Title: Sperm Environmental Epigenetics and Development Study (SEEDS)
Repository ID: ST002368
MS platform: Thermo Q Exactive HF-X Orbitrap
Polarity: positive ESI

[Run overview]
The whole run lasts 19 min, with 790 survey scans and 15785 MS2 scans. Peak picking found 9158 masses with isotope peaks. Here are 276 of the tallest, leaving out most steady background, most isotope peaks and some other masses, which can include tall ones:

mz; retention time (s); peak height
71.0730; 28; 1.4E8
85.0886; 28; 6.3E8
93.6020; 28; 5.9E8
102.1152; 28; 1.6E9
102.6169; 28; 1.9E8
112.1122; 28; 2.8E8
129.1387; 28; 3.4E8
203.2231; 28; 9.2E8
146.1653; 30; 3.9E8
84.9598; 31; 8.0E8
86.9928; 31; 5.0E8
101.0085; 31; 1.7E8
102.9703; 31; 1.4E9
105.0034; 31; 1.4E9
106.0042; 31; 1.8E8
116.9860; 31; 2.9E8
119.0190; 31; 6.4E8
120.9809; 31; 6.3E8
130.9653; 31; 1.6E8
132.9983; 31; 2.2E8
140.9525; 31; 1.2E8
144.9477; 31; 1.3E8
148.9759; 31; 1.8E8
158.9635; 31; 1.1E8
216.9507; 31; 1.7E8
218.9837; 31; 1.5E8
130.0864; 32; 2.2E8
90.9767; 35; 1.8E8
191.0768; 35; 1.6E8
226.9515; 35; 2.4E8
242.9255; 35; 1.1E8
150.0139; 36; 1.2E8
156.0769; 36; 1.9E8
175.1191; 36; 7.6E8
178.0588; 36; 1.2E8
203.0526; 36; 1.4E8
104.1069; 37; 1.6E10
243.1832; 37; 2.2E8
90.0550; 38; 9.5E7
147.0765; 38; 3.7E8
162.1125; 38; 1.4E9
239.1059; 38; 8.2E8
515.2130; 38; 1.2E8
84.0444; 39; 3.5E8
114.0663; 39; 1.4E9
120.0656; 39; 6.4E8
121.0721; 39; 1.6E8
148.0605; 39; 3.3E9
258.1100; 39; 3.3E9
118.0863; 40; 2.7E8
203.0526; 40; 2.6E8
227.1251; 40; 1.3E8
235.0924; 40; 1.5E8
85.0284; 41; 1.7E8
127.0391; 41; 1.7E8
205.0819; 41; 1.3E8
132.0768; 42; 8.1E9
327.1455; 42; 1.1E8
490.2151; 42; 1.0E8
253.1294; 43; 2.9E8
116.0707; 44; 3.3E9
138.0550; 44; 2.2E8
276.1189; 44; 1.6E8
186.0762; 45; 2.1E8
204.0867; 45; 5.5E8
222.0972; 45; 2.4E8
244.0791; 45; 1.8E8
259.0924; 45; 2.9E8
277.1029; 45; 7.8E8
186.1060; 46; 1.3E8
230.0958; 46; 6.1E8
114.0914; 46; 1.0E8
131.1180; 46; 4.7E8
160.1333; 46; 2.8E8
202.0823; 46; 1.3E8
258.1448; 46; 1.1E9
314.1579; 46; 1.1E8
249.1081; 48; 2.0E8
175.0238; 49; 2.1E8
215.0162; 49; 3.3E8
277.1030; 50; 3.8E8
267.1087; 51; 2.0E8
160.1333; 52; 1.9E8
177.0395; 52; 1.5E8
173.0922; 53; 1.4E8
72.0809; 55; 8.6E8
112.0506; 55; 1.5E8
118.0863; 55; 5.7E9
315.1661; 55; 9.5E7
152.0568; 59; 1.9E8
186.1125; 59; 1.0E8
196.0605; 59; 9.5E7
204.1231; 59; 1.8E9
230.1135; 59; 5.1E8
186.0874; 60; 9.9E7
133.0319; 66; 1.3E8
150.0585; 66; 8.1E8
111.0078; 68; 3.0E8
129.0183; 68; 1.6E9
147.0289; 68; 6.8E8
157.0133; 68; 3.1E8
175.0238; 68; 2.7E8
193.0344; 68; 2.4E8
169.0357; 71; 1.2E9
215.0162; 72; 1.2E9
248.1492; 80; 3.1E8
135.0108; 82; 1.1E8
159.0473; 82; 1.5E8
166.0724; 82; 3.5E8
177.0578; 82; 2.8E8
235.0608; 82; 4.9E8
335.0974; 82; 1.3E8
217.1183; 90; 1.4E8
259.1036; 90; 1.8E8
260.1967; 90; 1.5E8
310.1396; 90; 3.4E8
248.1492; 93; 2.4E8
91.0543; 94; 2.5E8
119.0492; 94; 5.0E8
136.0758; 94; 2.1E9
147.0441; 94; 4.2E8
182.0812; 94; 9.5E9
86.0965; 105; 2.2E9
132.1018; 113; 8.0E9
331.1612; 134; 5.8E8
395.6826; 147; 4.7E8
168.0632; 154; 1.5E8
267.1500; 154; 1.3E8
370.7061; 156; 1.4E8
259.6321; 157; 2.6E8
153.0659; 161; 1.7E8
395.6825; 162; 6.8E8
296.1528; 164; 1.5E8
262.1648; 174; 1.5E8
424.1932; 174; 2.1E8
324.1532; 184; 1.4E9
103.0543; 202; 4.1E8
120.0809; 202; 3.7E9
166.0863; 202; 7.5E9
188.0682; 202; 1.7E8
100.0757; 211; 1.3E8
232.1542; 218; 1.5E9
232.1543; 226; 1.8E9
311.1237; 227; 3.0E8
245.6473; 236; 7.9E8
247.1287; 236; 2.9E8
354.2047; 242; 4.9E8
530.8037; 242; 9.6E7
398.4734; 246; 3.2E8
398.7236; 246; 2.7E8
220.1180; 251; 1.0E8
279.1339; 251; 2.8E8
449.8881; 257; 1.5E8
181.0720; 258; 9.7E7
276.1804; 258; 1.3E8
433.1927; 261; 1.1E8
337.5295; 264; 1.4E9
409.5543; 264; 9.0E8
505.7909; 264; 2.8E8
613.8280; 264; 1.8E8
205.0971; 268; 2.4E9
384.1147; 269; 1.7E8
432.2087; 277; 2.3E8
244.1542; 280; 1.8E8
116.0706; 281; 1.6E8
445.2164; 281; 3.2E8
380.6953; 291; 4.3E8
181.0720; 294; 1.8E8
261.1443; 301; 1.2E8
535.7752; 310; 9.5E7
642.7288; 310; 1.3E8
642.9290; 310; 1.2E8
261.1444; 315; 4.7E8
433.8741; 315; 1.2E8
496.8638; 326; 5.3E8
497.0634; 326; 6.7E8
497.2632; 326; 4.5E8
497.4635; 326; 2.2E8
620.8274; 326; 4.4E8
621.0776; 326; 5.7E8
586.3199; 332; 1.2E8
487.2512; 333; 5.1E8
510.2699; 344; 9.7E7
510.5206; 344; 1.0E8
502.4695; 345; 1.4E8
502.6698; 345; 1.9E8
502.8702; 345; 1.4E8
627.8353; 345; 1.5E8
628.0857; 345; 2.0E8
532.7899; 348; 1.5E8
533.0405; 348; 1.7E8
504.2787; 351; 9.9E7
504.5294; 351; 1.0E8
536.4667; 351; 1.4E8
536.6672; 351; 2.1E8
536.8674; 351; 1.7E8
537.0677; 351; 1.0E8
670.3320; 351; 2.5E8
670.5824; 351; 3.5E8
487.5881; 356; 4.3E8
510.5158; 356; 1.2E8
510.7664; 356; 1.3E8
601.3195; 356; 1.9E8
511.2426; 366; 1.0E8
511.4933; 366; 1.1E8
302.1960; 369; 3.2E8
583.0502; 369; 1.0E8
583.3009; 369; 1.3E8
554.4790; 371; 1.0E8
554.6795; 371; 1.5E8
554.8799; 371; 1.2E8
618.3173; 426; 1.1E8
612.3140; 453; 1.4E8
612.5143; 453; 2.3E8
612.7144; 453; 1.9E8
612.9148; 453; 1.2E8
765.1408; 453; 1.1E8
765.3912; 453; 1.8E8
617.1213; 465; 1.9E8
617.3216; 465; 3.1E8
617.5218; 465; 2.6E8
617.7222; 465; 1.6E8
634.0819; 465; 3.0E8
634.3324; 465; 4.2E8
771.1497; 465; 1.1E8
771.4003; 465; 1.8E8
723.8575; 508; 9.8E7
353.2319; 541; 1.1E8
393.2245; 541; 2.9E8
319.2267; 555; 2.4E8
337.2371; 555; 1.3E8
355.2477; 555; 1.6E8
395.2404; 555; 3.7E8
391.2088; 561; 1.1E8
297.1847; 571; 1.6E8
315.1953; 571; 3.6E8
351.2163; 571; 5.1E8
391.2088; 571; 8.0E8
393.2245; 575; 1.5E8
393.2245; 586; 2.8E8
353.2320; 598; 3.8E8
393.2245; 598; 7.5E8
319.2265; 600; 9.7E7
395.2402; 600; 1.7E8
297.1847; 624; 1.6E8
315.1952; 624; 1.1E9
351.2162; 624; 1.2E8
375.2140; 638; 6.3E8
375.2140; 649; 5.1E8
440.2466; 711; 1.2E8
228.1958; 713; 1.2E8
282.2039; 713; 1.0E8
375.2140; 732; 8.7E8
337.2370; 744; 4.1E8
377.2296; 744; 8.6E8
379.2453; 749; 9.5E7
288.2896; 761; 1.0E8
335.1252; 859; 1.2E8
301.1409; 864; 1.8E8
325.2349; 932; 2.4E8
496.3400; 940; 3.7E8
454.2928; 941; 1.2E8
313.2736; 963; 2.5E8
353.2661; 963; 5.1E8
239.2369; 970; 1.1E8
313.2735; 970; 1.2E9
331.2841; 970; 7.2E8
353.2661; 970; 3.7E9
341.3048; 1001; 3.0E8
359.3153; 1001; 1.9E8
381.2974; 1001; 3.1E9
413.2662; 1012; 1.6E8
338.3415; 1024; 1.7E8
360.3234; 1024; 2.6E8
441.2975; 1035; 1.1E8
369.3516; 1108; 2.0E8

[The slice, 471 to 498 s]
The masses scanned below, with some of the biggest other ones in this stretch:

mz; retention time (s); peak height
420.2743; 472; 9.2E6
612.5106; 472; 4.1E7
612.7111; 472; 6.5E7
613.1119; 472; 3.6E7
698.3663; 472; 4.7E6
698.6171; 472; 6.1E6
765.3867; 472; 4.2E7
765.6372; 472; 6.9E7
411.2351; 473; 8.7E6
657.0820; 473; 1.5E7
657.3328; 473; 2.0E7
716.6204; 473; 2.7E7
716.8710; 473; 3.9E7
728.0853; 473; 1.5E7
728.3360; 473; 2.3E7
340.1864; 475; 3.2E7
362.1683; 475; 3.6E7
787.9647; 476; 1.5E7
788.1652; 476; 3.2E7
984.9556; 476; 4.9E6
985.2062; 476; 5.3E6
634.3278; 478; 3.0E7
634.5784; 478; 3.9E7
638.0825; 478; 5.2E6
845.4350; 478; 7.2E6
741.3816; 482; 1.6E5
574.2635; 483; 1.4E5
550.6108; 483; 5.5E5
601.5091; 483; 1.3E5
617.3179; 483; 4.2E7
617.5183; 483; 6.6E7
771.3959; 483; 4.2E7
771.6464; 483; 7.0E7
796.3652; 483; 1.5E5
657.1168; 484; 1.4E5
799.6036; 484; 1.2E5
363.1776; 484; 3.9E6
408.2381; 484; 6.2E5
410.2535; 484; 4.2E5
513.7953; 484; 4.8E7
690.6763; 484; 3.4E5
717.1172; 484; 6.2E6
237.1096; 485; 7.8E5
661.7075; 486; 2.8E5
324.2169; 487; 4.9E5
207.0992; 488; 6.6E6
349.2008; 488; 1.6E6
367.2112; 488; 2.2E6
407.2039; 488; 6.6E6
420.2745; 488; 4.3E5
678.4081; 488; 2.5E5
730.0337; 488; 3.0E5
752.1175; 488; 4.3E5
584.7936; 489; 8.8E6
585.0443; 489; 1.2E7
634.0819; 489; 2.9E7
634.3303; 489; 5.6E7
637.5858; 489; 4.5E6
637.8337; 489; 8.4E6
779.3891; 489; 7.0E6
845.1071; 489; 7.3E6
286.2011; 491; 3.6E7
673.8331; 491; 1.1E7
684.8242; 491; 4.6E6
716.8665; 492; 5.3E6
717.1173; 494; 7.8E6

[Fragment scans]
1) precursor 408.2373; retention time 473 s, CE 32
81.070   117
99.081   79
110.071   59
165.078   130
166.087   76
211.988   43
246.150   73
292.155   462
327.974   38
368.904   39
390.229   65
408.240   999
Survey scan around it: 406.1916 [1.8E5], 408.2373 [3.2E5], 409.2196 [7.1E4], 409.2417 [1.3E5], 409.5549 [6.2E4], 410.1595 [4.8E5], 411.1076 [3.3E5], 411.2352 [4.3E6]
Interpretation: Composition C22H34NO6+; not identified further. Confidence 0.99.
Peaks: 81.070 C6H9+ | 99.081 C6H11O+ | 165.078 C9H11NO2+• | 166.087 C9H12NO2+ | 246.150 C15H20NO2+ | 292.155 C16H22NO4+ | 390.229 C22H32NO5+ | 408.240 precursor

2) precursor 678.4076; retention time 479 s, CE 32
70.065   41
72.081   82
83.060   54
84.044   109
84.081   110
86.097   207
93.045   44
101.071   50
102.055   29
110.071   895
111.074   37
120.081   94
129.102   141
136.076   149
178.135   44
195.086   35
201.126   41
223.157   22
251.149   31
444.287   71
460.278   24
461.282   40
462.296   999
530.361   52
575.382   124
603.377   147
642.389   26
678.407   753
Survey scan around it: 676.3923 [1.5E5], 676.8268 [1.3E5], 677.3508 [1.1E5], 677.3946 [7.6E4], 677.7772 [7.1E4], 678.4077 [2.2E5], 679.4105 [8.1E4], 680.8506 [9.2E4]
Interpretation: Precursor loses C2H5NO2 to 603.377. Low-mass fragments fit 136.076 C8H10NO+, 129.102 C6H13N2O+, 120.081 C8H10N+, 110.071 C5H8N3+, 86.097 C5H12N+, 84.081 C5H10N+, 84.044 C4H6NO+, 83.060 C4H7N2+, 72.081 C4H10N+. Commonly read as 110.071 (histidine immonium), 86.097 (leucine or isoleucine immonium), though other structures fit. Candidate ion formulas, none certain: C34H56N5O9+, score 0.16.

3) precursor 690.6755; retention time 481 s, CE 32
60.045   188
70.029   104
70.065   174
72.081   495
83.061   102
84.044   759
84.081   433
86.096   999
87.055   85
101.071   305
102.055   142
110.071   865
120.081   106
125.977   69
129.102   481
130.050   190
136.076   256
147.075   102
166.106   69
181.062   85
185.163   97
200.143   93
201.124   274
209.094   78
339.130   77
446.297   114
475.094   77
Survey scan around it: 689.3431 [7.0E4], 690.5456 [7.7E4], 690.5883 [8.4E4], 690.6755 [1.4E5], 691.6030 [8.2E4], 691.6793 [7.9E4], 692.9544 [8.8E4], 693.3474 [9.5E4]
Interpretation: Low-mass fragments fit 136.076 C8H10NO+, 130.050 C5H8NO3+, 129.102 C6H13N2O+, 120.081 C8H10N+, 110.071 C5H8N3+, 102.055 C4H8NO2+, 101.071 C4H9N2O+, 86.096 C5H12N+, 84.081 C5H10N+, 84.044 C4H6NO+, 83.061 C4H7N2+, 72.081 C4H10N+, 70.065 C4H8N+, 70.029 C3H4NO+, 60.045 C2H6NO+. Commonly read as 136.076 (tyrosine immonium), 110.071 (histidine immonium), 86.096 (leucine or isoleucine immonium), though other structures fit. The spectrum may be mixed.

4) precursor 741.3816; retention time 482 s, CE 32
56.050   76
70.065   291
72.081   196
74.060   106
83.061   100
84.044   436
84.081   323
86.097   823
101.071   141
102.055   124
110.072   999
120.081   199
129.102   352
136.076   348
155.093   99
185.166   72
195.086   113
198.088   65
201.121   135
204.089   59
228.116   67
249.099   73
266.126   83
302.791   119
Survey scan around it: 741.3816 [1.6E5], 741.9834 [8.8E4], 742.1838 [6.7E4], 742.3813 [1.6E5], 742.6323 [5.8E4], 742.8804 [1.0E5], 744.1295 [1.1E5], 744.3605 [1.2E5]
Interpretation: Low-mass fragments fit 155.093 C6H11N4O+, 136.076 C8H10NO+, 129.102 C6H13N2O+, 120.081 C8H10N+, 110.072 C5H8N3+, 102.055 C4H8NO2+, 101.071 C4H9N2O+, 86.097 C5H12N+, 84.081 C5H10N+, 84.044 C4H6NO+, 83.061 C4H7N2+, 74.060 C3H8NO+, 72.081 C4H10N+, 70.065 C4H8N+, 56.050 C3H6N+. Commonly read as 136.076 (tyrosine immonium), 120.081 (phenylalanine immonium), 110.072 (histidine immonium), though other structures fit.

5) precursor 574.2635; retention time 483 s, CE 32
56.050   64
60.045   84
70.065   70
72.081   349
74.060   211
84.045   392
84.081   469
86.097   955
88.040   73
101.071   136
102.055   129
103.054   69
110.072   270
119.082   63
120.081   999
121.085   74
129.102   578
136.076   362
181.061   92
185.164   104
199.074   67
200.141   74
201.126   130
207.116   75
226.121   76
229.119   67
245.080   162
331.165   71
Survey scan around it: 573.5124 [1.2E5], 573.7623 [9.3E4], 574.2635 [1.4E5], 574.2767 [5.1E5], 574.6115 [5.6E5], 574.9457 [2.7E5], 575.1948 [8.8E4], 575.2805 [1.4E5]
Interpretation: Low-mass fragments fit 136.076 C8H10NO+, 129.102 C6H13N2O+, 120.081 C8H10N+, 110.072 C5H8N3+, 103.054 C8H7+, 102.055 C4H8NO2+, 101.071 C4H9N2O+, 88.040 C3H6NO2+, 86.097 C5H12N+, 84.081 C5H10N+, 84.045 C4H6NO+, 74.060 C3H8NO+, 72.081 C4H10N+, 70.065 C4H8N+, 60.045 C2H6NO+. Commonly read as 136.076 (tyrosine immonium), 120.081 (phenylalanine immonium), 110.072 (histidine immonium), though other structures fit. The spectrum may be mixed.

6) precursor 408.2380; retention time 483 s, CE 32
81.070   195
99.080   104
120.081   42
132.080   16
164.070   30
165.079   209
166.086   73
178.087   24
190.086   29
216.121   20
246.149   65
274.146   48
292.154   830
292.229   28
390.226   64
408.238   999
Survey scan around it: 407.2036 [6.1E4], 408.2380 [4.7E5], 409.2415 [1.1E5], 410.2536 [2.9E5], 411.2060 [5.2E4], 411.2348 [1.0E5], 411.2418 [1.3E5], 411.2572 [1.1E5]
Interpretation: Composition C22H34NO6+; not identified further. Confidence 0.99.
Peaks: 81.070 C6H9+ | 99.080 C6H11O+ | 120.081 C8H10N+ | 165.079 C9H11NO2+• | 166.086 C9H12NO2+ | 246.149 C15H20NO2+ | 292.154 C16H22NO4+ | 408.238 precursor

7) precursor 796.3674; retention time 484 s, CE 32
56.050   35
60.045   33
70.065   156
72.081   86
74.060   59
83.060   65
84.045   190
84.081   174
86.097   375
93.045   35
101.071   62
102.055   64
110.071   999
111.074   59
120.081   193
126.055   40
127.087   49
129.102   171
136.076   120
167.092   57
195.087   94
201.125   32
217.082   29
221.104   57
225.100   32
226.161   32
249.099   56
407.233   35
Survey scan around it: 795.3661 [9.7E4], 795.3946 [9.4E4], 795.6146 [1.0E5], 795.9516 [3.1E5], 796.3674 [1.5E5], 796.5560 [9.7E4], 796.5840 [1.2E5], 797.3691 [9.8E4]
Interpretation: Low-mass fragments fit 167.092 C6H15O5+, 136.076 C8H10NO+, 129.102 C6H13N2O+, 120.081 C8H10N+, 110.071 C5H8N3+, 102.055 C4H8NO2+, 101.071 C4H9N2O+, 86.097 C5H12N+, 84.081 C5H10N+, 84.045 C4H6NO+, 83.060 C4H7N2+, 74.060 C3H8NO+, 72.081 C4H10N+, 70.065 C4H8N+. Commonly read as 120.081 (phenylalanine immonium), 110.071 (histidine immonium), 86.097 (leucine or isoleucine immonium), though other structures fit. The spectrum may be mixed.

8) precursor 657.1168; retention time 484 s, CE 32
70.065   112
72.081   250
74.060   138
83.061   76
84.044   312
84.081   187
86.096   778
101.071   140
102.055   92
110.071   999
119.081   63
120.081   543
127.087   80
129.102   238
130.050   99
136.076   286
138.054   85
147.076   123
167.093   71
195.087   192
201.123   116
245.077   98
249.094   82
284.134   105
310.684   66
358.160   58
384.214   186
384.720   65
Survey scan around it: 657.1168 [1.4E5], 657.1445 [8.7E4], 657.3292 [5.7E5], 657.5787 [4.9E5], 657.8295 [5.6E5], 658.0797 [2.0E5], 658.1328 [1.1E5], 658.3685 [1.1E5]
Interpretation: Low-mass fragments fit 167.093 C7H11N4O+, 147.076 C5H11N2O3+, 136.076 C8H10NO+, 130.050 C5H8NO3+, 129.102 C6H13N2O+, 127.087 C6H11N2O+, 120.081 C8H10N+, 119.081 C4H11N2O2+, 110.071 C5H8N3+, 102.055 C4H8NO2+, 101.071 C4H9N2O+, 86.096 C5H12N+, 84.081 C5H10N+, 84.044 C4H6NO+, 83.061 C4H7N2+, 74.060 C3H8NO+, 72.081 C4H10N+, 70.065 C4H8N+. Commonly read as 136.076 (tyrosine immonium), 120.081 (phenylalanine immonium), 110.071 (histidine immonium), though other structures fit. The spectrum may be mixed.

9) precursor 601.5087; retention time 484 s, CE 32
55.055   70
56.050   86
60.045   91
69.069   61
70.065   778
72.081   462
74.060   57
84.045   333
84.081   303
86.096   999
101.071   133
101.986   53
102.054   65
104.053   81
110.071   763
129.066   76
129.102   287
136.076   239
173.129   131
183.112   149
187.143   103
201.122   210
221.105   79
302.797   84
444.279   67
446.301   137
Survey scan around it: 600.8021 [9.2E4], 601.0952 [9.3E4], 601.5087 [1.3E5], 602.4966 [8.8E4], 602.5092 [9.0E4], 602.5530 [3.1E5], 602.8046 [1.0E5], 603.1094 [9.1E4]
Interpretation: Low-mass fragments fit 173.129 C8H17N2O2+, 136.076 C8H10NO+, 129.102 C6H13N2O+, 129.066 C5H9N2O2+, 110.071 C5H8N3+, 101.071 C4H9N2O+, 86.096 C5H12N+, 84.081 C5H10N+, 84.045 C4H6NO+, 74.060 C3H8NO+, 72.081 C4H10N+, 70.065 C4H8N+, 60.045 C2H6NO+, 56.050 C3H6N+, 55.055 C4H7+. Commonly read as 136.076 (tyrosine immonium), 110.071 (histidine immonium), 86.096 (leucine or isoleucine immonium), though other structures fit. The spectrum may be mixed.

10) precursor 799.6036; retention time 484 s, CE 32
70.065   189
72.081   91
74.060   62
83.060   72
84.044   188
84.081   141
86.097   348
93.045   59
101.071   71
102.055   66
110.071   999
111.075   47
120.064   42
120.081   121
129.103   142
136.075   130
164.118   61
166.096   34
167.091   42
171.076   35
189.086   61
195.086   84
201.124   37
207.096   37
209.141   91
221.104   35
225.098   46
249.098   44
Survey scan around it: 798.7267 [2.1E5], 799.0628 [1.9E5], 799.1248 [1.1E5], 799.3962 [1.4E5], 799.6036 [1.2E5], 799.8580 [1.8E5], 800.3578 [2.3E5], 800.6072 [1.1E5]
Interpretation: Low-mass fragments fit 164.118 C9H14N3+, 136.075 C8H10NO+, 129.103 C6H13N2O+, 120.081 C8H10N+, 110.071 C5H8N3+, 102.055 C4H8NO2+, 101.071 C4H9N2O+, 93.045 C5H5N2+, 86.097 C5H12N+, 84.081 C5H10N+, 84.044 C4H6NO+, 83.060 C4H7N2+, 74.060 C3H8NO+, 72.081 C4H10N+, 70.065 C4H8N+. Commonly read as 110.071 (histidine immonium), 86.097 (leucine or isoleucine immonium), 84.044 (glutamate or glutamine fragment), though other structures fit. The spectrum may be mixed.

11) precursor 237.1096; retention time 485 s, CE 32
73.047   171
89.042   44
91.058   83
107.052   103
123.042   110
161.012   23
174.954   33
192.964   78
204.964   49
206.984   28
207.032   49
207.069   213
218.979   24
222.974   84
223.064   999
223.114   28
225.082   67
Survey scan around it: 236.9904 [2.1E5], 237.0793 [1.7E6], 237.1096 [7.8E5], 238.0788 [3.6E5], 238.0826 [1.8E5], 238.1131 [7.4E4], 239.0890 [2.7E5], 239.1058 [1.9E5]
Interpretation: Reads as siloxane background ion. Confidence 0.95. The spectrum may be mixed.

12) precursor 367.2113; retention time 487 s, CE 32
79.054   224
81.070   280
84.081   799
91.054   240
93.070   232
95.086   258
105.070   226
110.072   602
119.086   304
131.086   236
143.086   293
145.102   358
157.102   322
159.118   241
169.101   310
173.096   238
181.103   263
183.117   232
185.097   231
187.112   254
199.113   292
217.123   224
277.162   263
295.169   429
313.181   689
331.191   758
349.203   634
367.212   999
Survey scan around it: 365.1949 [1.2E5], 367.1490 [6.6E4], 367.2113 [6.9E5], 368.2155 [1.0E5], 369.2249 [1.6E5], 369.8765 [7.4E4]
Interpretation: Precursor loses 2 H2O to 331.191. Low-mass fragments fit 131.086 C10H11+, 119.086 C9H11+, 110.072 C5H8N3+, 105.070 C8H9+, 95.086 C7H11+, 93.070 C7H9+, 91.054 C7H7+, 84.081 C5H10N+, 81.070 C6H9+, 79.054 C6H7+. Commonly read as 110.072 (histidine immonium), 91.054 (benzyl or tropylium), 84.081 (lysine or pipecolate immonium), though other structures fit.

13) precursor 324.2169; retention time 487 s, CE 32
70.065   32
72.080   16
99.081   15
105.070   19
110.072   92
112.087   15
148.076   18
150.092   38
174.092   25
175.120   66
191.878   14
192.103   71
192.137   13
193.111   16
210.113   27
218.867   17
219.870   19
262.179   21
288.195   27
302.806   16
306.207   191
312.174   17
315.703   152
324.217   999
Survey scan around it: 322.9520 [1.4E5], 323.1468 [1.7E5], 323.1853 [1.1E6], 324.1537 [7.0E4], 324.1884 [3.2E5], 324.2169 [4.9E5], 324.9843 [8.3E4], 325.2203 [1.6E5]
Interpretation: Tentative composition C18H30NO4+. Confidence 0.80.
Peaks: 70.065 C4H8N+ | 72.080 C4H10N+ | 99.081 C6H11O+ | 105.070 C8H9+ | 148.076 C9H10NO+ | 150.092 C9H12NO+ | 174.092 C11H12NO+ | 210.113 C11H16NO3+ | 288.195 C18H26NO2+ | 306.207 C18H28NO3+ | 324.217 precursor

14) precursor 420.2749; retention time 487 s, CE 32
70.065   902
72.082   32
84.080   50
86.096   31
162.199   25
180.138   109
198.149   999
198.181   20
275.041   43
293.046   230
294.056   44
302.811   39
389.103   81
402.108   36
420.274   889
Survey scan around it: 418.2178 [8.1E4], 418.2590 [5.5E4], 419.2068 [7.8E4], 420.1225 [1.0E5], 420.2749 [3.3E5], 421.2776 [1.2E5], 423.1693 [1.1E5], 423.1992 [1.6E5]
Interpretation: Tentative composition C24H38NO5+. Confidence 0.66.
Peaks: 70.065 C4H8N+ | 84.080 C5H10N+ | 180.138 C11H18NO+ | 198.149 C11H20NO2+ | 420.274 precursor

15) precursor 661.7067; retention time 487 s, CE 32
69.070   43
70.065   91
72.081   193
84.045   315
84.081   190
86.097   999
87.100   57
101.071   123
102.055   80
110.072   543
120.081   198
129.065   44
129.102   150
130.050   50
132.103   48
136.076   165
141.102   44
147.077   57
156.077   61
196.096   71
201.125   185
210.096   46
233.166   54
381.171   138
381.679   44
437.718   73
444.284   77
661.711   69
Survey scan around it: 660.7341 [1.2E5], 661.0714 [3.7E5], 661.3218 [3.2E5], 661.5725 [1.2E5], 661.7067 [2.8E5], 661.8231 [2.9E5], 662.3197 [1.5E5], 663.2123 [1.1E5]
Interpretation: Low-mass fragments fit 136.076 C8H10NO+, 130.050 C5H8NO3+, 129.102 C6H13N2O+, 120.081 C8H10N+, 110.072 C5H8N3+, 102.055 C4H8NO2+, 101.071 C4H9N2O+, 86.097 C5H12N+, 84.081 C5H10N+, 84.045 C4H6NO+, 72.081 C4H10N+, 70.065 C4H8N+. Commonly read as 136.076 (tyrosine immonium), 120.081 (phenylalanine immonium), 110.072 (histidine immonium), though other structures fit. The spectrum may be mixed.

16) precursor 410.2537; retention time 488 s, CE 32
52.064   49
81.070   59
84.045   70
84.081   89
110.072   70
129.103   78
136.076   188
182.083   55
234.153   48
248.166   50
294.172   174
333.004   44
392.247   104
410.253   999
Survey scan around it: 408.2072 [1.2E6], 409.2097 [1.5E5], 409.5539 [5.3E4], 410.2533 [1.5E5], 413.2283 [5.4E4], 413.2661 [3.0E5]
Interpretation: Composition C22H36NO6+; not identified further. A better scan would help confirm this.

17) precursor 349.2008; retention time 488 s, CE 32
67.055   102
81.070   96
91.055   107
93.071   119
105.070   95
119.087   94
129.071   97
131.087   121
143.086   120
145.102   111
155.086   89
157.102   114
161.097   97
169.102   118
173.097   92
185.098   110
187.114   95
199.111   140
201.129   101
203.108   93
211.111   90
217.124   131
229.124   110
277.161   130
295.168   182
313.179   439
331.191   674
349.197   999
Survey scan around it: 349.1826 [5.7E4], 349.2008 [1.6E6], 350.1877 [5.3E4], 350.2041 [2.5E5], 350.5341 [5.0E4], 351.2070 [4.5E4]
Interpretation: Precursor loses H2O to 331.191, 2 H2O to 313.179. Low-mass fragments fit 157.102 C12H13+, 155.086 C12H11+, 145.102 C11H13+, 105.070 C8H9+, 91.055 C7H7+, 81.070 C6H9+, 67.055 C5H7+. Commonly read as 91.055 (benzyl or tropylium), though other structures fit. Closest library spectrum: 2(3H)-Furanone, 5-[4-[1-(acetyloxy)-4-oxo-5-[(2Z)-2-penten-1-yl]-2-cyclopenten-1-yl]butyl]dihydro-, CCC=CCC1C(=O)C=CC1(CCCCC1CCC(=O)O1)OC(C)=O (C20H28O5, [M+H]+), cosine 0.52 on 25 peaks; too weak to name it.

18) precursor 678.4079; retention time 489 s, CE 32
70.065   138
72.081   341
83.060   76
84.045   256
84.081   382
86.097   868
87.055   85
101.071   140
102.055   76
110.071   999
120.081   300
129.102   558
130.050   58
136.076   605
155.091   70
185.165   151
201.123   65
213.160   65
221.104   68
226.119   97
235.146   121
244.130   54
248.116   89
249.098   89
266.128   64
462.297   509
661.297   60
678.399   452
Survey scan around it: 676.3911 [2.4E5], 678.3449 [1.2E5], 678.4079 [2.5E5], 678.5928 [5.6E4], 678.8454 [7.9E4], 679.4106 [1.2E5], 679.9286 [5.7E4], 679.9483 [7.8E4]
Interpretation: Low-mass fragments fit 136.076 C8H10NO+, 130.050 C5H8NO3+, 129.102 C6H13N2O+, 120.081 C8H10N+, 110.071 C5H8N3+, 102.055 C4H8NO2+, 101.071 C4H9N2O+, 87.055 C3H7N2O+, 86.097 C5H12N+, 84.081 C5H10N+, 84.045 C4H6NO+, 72.081 C4H10N+, 70.065 C4H8N+. Commonly read as 136.076 (tyrosine immonium), 120.081 (phenylalanine immonium), 110.071 (histidine immonium), though other structures fit. Candidate ion formulas, none certain: C34H56N5O9+, score 0.32.

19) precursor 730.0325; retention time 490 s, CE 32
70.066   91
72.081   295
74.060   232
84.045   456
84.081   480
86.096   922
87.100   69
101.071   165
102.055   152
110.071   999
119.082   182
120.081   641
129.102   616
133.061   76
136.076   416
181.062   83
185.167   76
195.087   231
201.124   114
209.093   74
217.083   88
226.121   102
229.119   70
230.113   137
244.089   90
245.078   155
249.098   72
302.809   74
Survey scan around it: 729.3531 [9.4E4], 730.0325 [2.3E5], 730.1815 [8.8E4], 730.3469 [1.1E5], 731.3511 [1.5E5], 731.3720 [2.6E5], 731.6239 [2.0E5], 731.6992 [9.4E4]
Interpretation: Low-mass fragments fit 136.076 C8H10NO+, 129.102 C6H13N2O+, 120.081 C8H10N+, 119.082 C4H11N2O2+, 110.071 C5H8N3+, 102.055 C4H8NO2+, 101.071 C4H9N2O+, 86.096 C5H12N+, 84.081 C5H10N+, 84.045 C4H6NO+, 74.060 C3H8NO+, 72.081 C4H10N+, 70.066 C4H8N+. Commonly read as 136.076 (tyrosine immonium), 120.081 (phenylalanine immonium), 110.071 (histidine immonium), though other structures fit. The spectrum may be mixed.

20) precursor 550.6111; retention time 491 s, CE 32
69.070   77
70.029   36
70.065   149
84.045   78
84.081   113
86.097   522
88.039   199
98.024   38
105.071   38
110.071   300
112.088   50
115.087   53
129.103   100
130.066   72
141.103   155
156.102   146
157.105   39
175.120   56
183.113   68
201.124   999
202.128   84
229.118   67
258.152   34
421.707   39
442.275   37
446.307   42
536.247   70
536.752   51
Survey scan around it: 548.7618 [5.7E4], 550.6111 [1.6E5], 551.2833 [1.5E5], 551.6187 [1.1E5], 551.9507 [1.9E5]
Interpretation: Low-mass fragments fit 141.103 C7H13N2O+, 129.103 C6H13N2O+, 115.087 C5H11N2O+, 110.071 C5H8N3+, 88.039 C3H6NO2+, 86.097 C5H12N+, 84.081 C5H10N+, 84.045 C4H6NO+, 70.065 C4H8N+, 69.070 C5H9+. Commonly read as 110.071 (histidine immonium), 86.097 (leucine or isoleucine immonium), though other structures fit.

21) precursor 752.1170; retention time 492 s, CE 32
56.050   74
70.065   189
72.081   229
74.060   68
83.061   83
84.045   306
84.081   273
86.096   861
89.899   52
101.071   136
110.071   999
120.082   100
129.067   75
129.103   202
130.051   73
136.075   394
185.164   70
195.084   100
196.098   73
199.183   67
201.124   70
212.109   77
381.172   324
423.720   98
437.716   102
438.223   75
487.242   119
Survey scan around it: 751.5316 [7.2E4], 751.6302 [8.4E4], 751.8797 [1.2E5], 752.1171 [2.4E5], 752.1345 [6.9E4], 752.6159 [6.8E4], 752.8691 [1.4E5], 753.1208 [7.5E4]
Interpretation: Low-mass fragments fit 129.103 C6H13N2O+, 110.071 C5H8N3+, 101.071 C4H9N2O+, 86.096 C5H12N+, 84.081 C5H10N+, 84.045 C4H6NO+, 83.061 C4H7N2+, 74.060 C3H8NO+, 72.081 C4H10N+, 70.065 C4H8N+, 56.050 C3H6N+. Commonly read as 110.071 (histidine immonium), 86.096 (leucine or isoleucine immonium), 84.081 (lysine or pipecolate immonium), though other structures fit. The spectrum may be mixed.

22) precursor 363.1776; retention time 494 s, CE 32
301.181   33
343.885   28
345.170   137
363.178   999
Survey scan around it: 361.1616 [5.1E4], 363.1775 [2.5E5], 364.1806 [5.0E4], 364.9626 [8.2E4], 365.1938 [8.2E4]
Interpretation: Composition C18H28NaO6+; not identified further. A better scan would help confirm this.

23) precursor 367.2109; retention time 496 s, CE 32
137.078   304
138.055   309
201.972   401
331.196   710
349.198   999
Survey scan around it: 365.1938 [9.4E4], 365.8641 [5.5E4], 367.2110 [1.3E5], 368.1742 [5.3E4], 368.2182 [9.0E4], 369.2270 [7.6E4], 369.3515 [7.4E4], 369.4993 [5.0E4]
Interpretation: Composition C20H31O6+; not identified further. A better scan would help confirm this.

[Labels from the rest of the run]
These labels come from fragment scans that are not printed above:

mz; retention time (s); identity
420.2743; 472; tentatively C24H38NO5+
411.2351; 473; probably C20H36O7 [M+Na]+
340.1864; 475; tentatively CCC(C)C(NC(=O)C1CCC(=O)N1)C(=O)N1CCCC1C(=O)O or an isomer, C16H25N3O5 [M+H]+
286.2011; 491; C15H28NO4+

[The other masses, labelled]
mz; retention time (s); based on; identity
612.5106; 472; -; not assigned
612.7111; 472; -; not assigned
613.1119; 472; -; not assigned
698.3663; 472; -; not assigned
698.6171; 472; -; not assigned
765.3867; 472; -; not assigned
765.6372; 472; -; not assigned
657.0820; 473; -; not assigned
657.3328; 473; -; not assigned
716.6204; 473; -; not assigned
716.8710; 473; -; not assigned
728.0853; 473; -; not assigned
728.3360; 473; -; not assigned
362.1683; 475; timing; probably [M+Na]+ of the molecule that gives 340.1864 (tentatively CCC(C)C(NC(=O)C1CCC(=O)N1)C(=O)N1CCCC1C(=O)O or an isomer)
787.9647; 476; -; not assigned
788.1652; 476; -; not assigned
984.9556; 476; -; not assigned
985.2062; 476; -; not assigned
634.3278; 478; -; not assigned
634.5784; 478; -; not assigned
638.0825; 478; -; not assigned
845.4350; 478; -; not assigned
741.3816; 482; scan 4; not assigned
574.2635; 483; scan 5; not assigned
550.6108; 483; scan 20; not assigned
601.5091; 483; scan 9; not assigned
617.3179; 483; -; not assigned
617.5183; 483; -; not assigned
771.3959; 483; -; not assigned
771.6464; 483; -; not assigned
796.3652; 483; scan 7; not assigned
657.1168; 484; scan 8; not assigned
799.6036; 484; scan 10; not assigned
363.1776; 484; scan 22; probably C18H28NaO6+
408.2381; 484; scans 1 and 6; C22H34NO6+
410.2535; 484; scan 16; probably C22H36NO6+
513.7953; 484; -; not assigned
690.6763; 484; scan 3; not assigned
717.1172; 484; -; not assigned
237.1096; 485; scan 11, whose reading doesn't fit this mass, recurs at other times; not assigned (perhaps background, or a peak's tail)
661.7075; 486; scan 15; not assigned
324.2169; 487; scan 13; tentatively C18H30NO4+
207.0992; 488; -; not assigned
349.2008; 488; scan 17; not assigned
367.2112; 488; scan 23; probably C20H31O6+
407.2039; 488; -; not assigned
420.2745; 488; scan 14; tentatively C24H38NO5+
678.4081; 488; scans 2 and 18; not assigned
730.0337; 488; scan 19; not assigned
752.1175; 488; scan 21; not assigned
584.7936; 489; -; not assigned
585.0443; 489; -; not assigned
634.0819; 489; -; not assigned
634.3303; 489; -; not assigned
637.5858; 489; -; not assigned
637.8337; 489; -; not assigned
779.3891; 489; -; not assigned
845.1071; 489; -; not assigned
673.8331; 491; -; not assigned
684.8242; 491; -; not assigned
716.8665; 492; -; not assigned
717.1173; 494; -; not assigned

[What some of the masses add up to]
- At 475 s, 2 masses probably come from one molecule, tentatively CCC(C)C(NC(=O)C1CCC(=O)N1)C(=O)N1CCCC1C(=O)O or an isomer (C16H25N3O5): 340.1864 [M+H]+ and 362.1683 [M+Na]+.